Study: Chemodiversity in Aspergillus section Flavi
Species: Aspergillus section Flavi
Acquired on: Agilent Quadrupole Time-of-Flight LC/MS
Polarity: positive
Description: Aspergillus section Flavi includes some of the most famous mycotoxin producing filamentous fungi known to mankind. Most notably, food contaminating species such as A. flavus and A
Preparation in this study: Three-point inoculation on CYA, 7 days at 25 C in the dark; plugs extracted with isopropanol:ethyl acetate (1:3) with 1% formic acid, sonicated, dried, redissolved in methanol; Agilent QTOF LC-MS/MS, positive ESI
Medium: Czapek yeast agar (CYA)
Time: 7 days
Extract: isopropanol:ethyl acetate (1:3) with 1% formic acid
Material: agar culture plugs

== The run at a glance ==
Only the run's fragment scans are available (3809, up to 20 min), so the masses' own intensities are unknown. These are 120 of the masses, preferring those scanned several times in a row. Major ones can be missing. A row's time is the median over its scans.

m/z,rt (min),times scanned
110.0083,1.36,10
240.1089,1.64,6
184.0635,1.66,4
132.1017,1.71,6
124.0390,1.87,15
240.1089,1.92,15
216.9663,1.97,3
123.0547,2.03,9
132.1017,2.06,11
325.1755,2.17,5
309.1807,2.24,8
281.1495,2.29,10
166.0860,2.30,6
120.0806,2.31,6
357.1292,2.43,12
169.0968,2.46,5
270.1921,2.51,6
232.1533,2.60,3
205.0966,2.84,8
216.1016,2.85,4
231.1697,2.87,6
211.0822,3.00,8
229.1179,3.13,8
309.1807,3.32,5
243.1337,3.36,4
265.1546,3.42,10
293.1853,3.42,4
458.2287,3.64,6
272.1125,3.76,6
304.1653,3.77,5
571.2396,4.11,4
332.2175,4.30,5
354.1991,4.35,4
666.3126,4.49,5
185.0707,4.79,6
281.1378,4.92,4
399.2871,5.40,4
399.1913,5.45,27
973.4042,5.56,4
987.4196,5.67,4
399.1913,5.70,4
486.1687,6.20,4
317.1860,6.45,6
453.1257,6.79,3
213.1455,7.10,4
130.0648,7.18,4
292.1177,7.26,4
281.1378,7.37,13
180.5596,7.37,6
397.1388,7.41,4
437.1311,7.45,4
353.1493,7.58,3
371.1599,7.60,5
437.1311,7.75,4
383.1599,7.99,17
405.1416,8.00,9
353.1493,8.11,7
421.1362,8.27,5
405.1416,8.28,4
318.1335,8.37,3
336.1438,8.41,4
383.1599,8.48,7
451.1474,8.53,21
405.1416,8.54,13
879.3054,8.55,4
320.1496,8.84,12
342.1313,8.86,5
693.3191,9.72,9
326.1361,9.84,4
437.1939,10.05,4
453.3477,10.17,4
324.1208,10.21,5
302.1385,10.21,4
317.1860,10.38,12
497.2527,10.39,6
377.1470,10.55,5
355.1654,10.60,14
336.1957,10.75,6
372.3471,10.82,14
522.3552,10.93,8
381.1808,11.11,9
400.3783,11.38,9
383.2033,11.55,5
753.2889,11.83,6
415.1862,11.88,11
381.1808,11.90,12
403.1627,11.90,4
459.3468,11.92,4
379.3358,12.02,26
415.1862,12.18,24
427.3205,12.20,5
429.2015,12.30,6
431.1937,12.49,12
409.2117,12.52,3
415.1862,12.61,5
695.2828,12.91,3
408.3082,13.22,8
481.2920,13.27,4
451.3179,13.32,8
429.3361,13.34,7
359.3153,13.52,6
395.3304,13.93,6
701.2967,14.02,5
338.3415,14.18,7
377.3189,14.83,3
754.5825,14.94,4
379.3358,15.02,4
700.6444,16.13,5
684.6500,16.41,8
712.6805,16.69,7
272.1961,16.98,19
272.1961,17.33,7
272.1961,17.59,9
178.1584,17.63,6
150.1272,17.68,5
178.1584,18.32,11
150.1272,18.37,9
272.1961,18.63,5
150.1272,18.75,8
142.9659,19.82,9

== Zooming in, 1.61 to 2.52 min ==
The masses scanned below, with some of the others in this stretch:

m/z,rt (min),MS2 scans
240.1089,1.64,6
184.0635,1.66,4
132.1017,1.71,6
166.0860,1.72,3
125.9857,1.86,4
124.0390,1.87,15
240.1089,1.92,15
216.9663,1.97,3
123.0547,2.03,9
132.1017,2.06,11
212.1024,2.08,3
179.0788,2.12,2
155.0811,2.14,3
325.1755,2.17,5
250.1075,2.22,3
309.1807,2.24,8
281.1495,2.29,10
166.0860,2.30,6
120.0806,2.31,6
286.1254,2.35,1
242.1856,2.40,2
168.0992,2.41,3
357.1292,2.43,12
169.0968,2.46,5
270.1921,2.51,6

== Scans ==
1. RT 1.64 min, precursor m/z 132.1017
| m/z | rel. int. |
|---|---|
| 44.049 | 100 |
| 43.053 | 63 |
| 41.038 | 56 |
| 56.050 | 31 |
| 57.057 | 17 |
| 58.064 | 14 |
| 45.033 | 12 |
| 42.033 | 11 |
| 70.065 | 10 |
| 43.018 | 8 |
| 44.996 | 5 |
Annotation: Likely formula C6H13NO2 ([M+H]+, ion C6H14NO2+). Estimated probability 1.00. Likely class: Carboxylic acids and derivatives.
Fragment ions:
70.065 C4H8N+
58.064 C3H8N+
56.050 C3H6N+
45.033 C2H5O+
44.996 CHO2+
44.049 C2H6N+
43.053 C3H7+
43.018 C2H3O+
42.033 C2H4N+
41.038 C3H5+
Chance of each structure for C6H13NO2 [M+H]+:
Leucine, CC(C)CC(N)C(=O)O: 0.40
Isoleucine, CCC(C)C(N)C(=O)O: 0.20
not listed: 0.40

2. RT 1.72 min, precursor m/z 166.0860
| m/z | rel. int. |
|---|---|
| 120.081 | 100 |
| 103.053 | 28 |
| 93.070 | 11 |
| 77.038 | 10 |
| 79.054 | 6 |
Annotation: Putatively Phenylalanine (C9H11NO2, [M+H]+): NC(Cc1ccccc1)C(=O)O.
Fragment ions:
120.081 C8H10N+ phenylalanine immonium
103.053 C8H7+
93.070 C7H9+
79.054 C6H7+
77.038 C6H5+ phenyl

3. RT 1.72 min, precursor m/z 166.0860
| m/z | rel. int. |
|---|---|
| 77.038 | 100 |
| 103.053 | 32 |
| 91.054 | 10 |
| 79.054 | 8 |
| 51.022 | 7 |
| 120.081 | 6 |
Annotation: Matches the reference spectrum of Phenylalanine. Formula C9H11NO2, ion [M+H]+, structure NC(Cc1ccccc1)C(=O)O. Stereochemistry is not determined.
Fragment ions:
120.081 C8H10N+ phenylalanine immonium
103.053 C8H7+
91.054 C7H7+ benzyl/tropylium
79.054 C6H7+
77.038 C6H5+ phenyl
51.022 C4H3+

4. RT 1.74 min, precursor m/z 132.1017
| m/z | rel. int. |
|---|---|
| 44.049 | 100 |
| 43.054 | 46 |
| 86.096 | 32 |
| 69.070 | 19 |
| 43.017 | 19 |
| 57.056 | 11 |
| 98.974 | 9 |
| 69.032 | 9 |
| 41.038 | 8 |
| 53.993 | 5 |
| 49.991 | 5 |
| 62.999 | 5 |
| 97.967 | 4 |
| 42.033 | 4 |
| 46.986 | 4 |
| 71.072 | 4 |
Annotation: Formula C6H13NO2, ion [M+H]+. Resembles Isoleucine (CCC(C)C(N)C(=O)O) but not peak for peak; possibly an isomer.
Fragment ions:
86.096 C5H12N+
69.070 C5H9+
44.049 C2H6N+
41.038 C3H5+

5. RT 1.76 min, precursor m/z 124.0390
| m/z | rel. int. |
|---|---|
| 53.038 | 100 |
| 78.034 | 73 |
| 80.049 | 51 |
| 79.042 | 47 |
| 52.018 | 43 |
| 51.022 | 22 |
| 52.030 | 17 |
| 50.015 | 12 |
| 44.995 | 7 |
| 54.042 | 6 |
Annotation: C6H5NO2, seen as [M+H]+. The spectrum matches nicotinic acid, O=C(O)c1cccnc1 (MSI level 2).
Fragment ions:
80.049 C5H6N+
79.042 C5H5N+•
78.034 C5H4N+
53.038 C4H5+
52.018 C3H2N+
51.022 C4H3+
50.015 C4H2+•

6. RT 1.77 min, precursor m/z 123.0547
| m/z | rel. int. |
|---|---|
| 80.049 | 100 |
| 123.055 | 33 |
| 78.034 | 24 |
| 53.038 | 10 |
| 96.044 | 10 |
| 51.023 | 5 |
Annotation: Nicotinamide, C6H6N2O, [M+H]+, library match (level 2). SMILES C(=N)(O)c1cccnc1.
Fragment ions:
123.055 C6H7N2O+ precursor
96.044 C5H6NO+
80.049 C5H6N+
78.034 C5H4N+
53.038 C4H5+

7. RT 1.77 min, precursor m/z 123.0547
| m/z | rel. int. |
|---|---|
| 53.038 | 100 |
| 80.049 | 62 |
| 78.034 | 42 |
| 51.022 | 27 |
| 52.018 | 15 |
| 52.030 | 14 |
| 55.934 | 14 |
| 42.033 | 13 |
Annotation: [M+H]+ of Nicotinamide (C6H6N2O); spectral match. OC(=N)c1cccnc1.
Fragment ions:
80.049 C5H6N+
78.034 C5H4N+
53.038 C4H5+
52.018 C3H2N+
51.022 C4H3+

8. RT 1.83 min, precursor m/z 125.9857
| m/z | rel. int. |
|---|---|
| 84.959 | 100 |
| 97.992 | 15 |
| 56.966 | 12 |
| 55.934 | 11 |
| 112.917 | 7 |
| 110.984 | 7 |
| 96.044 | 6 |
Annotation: Likely inorganic or metal-containing ion. Estimated probability 0.80.

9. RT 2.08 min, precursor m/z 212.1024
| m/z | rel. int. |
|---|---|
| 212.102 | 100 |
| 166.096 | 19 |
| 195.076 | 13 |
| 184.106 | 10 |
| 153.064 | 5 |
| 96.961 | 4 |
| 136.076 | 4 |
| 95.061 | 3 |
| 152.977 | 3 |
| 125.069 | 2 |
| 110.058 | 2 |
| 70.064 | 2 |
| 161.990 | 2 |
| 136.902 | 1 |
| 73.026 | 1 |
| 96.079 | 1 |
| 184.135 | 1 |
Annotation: Likely formula C9H13N3O3 ([M+H]+, ion C9H14N3O3+). This scan alone may not settle the call. Estimated probability 0.87.
Fragment ions:
212.102 C9H14N3O3+ precursor
195.076 C9H11N2O3+
166.096 C8H12N3O+
136.076 C8H10NO+
95.061 C5H7N2+
70.064 C4H8N+

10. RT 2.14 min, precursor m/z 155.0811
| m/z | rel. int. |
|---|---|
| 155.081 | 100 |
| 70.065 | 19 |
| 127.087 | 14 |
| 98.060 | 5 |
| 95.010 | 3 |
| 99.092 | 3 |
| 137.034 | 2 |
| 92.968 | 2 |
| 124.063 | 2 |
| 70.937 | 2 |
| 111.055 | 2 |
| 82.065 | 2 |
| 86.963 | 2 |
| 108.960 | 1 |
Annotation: [M+H]+ of C7H10N2O2; probably Cyclo-prolylglycine, O=C1NCC(=O)N2CCCC12 or a near isomer. Estimated probability 0.89. Likely class: Carboxylic acids and derivatives.
Fragment ions:
155.081 C7H11N2O2+ precursor
127.087 C6H11N2O+
111.055 C5H7N2O+
99.092 C5H11N2+
98.060 C5H8NO+
82.065 C5H8N+
70.065 C4H8N+

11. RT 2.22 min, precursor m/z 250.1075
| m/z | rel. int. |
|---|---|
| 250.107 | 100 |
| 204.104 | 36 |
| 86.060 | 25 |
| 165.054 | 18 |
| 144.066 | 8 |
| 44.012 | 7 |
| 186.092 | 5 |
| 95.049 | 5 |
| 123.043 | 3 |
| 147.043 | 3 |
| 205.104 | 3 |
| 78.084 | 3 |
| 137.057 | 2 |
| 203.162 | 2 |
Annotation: The ion is C13H16NO4+. Estimated probability 0.98.
Fragment ions:
250.107 C13H16NO4+ precursor
186.092 C12H12NO+
165.054 C9H9O3+
147.043 C9H7O2+
144.066 C6H10NO3+
123.043 C7H7O2+
95.049 C6H7O+
86.060 C4H8NO+
44.012 CH2NO+

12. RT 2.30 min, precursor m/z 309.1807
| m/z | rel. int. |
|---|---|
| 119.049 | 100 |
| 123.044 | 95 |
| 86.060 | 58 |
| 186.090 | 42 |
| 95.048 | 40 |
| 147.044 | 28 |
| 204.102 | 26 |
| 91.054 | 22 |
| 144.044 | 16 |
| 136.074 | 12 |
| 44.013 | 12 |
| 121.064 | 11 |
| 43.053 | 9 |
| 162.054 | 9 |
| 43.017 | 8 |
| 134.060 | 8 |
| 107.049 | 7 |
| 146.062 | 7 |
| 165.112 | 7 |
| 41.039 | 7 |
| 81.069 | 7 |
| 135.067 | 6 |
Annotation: Likely formula C16H25N2O4 ([M]+, ion C16H25N2O4+). Estimated probability 0.87. Likely class: Carboxylic acids and derivatives. This scan alone may not settle the call.
Fragment ions:
204.102 C12H14NO2+
165.112 C7H17O4+
162.054 C9H8NO2+
147.044 C9H7O2+
144.044 C9H6NO+
134.060 C8H8NO+
123.044 C7H7O2+
121.064 C8H9O+
119.049 C8H7O+
107.049 C7H7O+
95.048 C6H7O+
91.054 C7H7+
86.060 C4H8NO+
81.069 C6H9+
44.013 CH2NO+
43.053 C3H7+
43.017 C2H3O+
41.039 C3H5+
Chance of each structure for C16H25N2O4 [M]+:
C[N+](C)(C)CCCC(=O)NC(Cc1ccc(O)cc1)C(=O)O (in silico): 0.21
not listed: 0.79

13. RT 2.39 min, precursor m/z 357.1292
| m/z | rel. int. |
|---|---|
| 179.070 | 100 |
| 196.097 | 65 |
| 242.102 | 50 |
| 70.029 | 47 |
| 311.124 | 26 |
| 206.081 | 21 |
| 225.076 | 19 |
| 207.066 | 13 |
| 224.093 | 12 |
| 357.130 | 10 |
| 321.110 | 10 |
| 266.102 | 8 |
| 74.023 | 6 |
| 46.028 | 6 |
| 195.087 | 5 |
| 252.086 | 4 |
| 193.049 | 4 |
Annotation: Best ion formula, uncertain: C15H21N2O8+. Estimated probability 0.83.
Fragment ions:
357.130 C15H21N2O8+ precursor
311.124 C14H19N2O6+
266.102 C13H16NO5+
252.086 C12H14NO5+
242.102 C11H16NO5+
225.076 C11H13O5+
224.093 C14H12N2O+•
207.066 C11H11O4+
206.081 C11H12NO3+
196.097 C10H14NO3+
193.049 C10H9O4+
179.070 C10H11O3+
74.023 C2H4NO2+
70.029 C3H4NO+
46.028 CH4NO+

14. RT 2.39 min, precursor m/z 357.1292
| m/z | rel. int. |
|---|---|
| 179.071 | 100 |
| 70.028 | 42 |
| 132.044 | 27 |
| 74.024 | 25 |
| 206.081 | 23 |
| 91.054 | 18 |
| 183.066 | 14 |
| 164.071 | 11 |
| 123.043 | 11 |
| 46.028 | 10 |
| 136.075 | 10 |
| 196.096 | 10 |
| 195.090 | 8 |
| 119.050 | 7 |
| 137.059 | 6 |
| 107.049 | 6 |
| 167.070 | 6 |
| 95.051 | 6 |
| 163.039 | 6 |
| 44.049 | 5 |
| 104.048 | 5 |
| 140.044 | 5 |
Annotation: Best ion formula, uncertain: C15H21N2O8+. This scan alone may not settle the call. Estimated probability 0.82.
Fragment ions:
206.081 C11H12NO3+
196.096 C10H14NO3+
195.090 C13H11N2+
183.066 C9H11O4+
179.071 C10H11O3+
167.070 C9H11O3+
164.071 C9H10NO2+
163.039 C9H7O3+
137.059 C8H9O2+
136.075 C8H10NO+
132.044 C8H6NO+
119.050 C8H7O+
107.049 C7H7O+
104.048 C7H6N+
91.054 C7H7+
74.024 C2H4NO2+
70.028 C3H4NO+
46.028 CH4NO+
44.049 C2H6N+

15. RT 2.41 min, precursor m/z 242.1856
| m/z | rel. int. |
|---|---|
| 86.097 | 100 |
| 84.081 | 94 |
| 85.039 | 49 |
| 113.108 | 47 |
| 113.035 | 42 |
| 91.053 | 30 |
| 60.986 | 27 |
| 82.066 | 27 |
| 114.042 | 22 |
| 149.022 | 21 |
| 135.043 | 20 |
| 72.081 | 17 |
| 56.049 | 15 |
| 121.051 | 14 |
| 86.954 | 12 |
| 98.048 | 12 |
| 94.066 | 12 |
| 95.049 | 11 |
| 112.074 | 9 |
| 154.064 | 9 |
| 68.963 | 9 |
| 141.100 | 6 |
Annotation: Best ion formula, uncertain: C12H24N3O2+. This scan alone may not settle the call. Estimated probability 0.85.
Fragment ions:
113.108 C6H13N2+
113.035 C4H5N2O2+
95.049 C6H7O+
86.097 C5H12N+
85.039 C3H5N2O+
84.081 C5H10N+
82.066 C5H8N+
72.081 C4H10N+
56.049 C3H6N+

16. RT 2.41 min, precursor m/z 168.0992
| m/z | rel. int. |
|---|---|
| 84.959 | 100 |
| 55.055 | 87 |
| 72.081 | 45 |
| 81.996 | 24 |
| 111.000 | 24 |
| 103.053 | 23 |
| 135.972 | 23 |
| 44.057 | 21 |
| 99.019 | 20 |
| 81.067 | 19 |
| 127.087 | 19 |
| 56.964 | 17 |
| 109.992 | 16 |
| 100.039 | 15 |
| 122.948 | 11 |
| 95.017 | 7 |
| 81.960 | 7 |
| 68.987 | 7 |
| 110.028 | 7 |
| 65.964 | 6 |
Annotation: The ion is C7H15NNaO2+. Another ion of the same compound would help confirm this. Some main peaks are unassigned, so the spectrum may be mixed.

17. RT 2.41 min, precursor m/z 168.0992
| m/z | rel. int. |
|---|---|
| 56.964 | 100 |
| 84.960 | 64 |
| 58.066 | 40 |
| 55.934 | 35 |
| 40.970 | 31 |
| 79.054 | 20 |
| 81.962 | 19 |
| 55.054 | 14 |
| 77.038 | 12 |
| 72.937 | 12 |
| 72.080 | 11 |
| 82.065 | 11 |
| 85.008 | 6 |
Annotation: The ion is C7H15NNaO2+. Another ion of the same compound would help confirm this. Some main peaks are unassigned, so the spectrum may be mixed.

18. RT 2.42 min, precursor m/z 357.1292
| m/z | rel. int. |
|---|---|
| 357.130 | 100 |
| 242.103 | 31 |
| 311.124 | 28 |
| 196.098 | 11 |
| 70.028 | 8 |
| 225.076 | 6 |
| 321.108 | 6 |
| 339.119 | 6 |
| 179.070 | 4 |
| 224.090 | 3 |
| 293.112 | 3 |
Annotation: Likely formula C15H20N2O8 ([M+H]+, ion C15H21N2O8+). Estimated probability 0.90.
Fragment ions:
357.130 C15H21N2O8+ precursor
339.119 C15H19N2O7+
321.108 C15H17N2O6+
311.124 C14H19N2O6+
293.112 C14H17N2O5+
242.103 C11H16NO5+
225.076 C11H13O5+
224.090 C11H14NO4+
196.098 C10H14NO3+
179.070 C10H11O3+
70.028 C3H4NO+

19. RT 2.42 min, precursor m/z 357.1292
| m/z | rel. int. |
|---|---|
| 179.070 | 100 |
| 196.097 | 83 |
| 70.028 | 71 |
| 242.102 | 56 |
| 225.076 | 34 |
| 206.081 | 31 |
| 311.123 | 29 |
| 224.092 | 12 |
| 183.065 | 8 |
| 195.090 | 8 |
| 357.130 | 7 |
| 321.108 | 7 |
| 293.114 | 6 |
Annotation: Best ion formula, uncertain: C15H21N2O8+. Estimated probability 0.83.
Fragment ions:
357.130 C15H21N2O8+ precursor
321.108 C15H17N2O6+
311.123 C14H19N2O6+
293.114 C14H17N2O5+
242.102 C11H16NO5+
225.076 C11H13O5+
224.092 C11H14NO4+
206.081 C11H12NO3+
196.097 C10H14NO3+
195.090 C13H11N2+
183.065 C9H11O4+
179.070 C10H11O3+
70.028 C3H4NO+

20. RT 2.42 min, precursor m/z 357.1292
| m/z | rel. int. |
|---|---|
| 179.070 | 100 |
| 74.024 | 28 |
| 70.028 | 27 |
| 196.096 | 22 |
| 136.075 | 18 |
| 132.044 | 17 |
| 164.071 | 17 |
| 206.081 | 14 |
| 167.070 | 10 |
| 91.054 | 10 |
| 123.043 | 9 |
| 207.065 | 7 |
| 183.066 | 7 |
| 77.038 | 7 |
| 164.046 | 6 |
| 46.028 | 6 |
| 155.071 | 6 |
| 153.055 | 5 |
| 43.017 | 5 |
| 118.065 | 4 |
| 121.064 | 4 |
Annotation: Best ion formula, uncertain: C15H21N2O8+. This scan alone may not settle the call. Estimated probability 0.82.
Fragment ions:
207.065 C11H11O4+
206.081 C11H12NO3+
196.096 C10H14NO3+
183.066 C9H11O4+
179.070 C10H11O3+
167.070 C9H11O3+
164.071 C9H10NO2+
153.055 C8H9O3+
136.075 C8H10NO+
132.044 C8H6NO+
123.043 C7H7O2+
121.064 C8H9O+
118.065 C8H8N+
91.054 C7H7+
77.038 C6H5+
74.024 C2H4NO2+
70.028 C3H4NO+
46.028 CH4NO+
43.017 C2H3O+

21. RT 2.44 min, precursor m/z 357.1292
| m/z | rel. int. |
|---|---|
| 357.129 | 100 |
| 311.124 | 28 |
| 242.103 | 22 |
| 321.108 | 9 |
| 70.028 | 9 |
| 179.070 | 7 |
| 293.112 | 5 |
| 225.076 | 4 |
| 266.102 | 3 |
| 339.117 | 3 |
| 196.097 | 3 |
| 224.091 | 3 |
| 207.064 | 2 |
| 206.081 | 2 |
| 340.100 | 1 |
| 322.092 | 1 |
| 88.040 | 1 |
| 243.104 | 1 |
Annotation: Likely formula C15H20N2O8 ([M+H]+, ion C15H21N2O8+). Estimated probability 0.89. Likely class: Carboxylic acids and derivatives.
Fragment ions:
357.129 C15H21N2O8+ precursor
340.100 C15H18NO8+
339.117 C15H19N2O7+
322.092 C15H16NO7+
321.108 C15H17N2O6+
311.124 C14H19N2O6+
293.112 C14H17N2O5+
266.102 C13H16NO5+
242.103 C11H16NO5+
225.076 C11H13O5+
224.091 C11H14NO4+
207.064 C11H11O4+
206.081 C11H12NO3+
196.097 C10H14NO3+
179.070 C10H11O3+
88.040 C3H6NO2+
70.028 C3H4NO+

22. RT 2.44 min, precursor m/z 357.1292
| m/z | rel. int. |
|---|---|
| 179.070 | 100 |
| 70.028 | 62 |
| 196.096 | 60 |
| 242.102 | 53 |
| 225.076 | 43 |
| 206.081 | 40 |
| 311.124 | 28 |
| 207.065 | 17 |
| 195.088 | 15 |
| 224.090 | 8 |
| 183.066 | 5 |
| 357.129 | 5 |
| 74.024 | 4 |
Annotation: Best ion formula, uncertain: C15H21N2O8+. Estimated probability 0.83.
Fragment ions:
357.129 C15H21N2O8+ precursor
311.124 C14H19N2O6+
242.102 C11H16NO5+
225.076 C11H13O5+
224.090 C11H14NO4+
207.065 C11H11O4+
206.081 C11H12NO3+
196.096 C10H14NO3+
195.088 C10H13NO3+•
183.066 C9H11O4+
179.070 C10H11O3+
74.024 C2H4NO2+
70.028 C3H4NO+

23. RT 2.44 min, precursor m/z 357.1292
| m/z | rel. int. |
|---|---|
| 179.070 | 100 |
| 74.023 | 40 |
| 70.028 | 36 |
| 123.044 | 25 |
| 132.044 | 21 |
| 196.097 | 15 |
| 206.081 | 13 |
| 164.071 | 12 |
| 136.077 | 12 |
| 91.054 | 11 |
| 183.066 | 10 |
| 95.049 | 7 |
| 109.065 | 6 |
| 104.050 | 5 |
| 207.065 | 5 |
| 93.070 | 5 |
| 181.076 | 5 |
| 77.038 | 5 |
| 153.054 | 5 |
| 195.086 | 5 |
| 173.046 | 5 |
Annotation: Best ion formula, uncertain: C15H21N2O8+. This scan alone may not settle the call. Estimated probability 0.82.
Fragment ions:
207.065 C11H11O4+
206.081 C11H12NO3+
196.097 C10H14NO3+
195.086 C7H15O6+
183.066 C12H9NO+•
179.070 C10H11O3+
164.071 C9H10NO2+
153.054 C8H9O3+
132.044 C8H6NO+
123.044 C7H7O2+
109.065 C7H9O+
104.050 C7H6N+
95.049 C6H7O+
93.070 C7H9+
91.054 C7H7+
77.038 C6H5+
74.023 C2H4NO2+
70.028 C3H4NO+

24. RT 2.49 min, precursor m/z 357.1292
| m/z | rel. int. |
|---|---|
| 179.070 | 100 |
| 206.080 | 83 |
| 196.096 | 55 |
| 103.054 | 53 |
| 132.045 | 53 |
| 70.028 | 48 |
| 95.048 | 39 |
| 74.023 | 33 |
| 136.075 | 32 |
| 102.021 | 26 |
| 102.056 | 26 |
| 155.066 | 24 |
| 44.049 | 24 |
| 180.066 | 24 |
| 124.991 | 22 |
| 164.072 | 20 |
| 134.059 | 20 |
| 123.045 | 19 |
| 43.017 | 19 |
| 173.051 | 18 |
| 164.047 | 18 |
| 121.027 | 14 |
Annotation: The ion is C15H21N2O8+. This scan alone may not settle the call. Estimated probability 0.96.
Fragment ions:
206.080 C11H12NO3+
196.096 C10H14NO3+
180.066 C9H10NO3+
179.070 C10H11O3+
164.047 C9H8O3+•
155.066 C3H11N2O5+
136.075 C8H10NO+
134.059 C8H8NO+
132.045 C8H6NO+
103.054 C8H7+
102.056 C4H8NO2+
95.048 C6H7O+
74.023 C2H4NO2+
70.028 C3H4NO+
44.049 C2H6N+
43.017 C2H3O+

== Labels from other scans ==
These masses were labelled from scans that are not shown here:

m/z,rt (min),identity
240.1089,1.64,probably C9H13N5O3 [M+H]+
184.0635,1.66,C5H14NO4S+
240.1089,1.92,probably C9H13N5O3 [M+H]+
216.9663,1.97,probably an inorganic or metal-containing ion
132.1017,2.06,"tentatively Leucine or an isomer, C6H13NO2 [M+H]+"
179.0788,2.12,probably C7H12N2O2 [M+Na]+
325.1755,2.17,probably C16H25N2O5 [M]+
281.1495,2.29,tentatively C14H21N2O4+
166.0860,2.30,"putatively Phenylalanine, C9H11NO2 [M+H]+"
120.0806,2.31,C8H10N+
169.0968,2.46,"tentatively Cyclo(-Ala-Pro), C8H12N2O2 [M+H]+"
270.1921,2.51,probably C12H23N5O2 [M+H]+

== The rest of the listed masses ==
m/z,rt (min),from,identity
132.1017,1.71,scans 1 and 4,"tentatively Isoleucine or an isomer, C6H13NO2 [M+H]+"
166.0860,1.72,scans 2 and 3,"putatively Phenylalanine, C9H11NO2 [M+H]+"
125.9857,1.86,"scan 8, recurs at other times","probably an inorganic or metal-containing ion (perhaps background, or a peak's tail)"
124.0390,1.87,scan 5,"putatively nicotinic acid, C6H5NO2 [M+H]+"
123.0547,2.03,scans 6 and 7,"putatively Nicotinamide, C6H6N2O [M+H]+"
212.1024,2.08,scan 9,probably C9H13N3O3 [M+H]+
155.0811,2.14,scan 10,"likely Cyclo-prolylglycine or an isomer, C7H10N2O2 [M+H]+"
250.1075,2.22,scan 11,C13H16NO4+
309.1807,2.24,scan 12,probably C16H25N2O4 [M]+
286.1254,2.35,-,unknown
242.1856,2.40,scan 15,tentatively C12H24N3O2+
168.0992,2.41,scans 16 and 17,probably C7H15NNaO2+ (the spectrum may be mixed)
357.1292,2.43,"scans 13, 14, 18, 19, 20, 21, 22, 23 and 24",probably C15H20N2O8 [M+H]+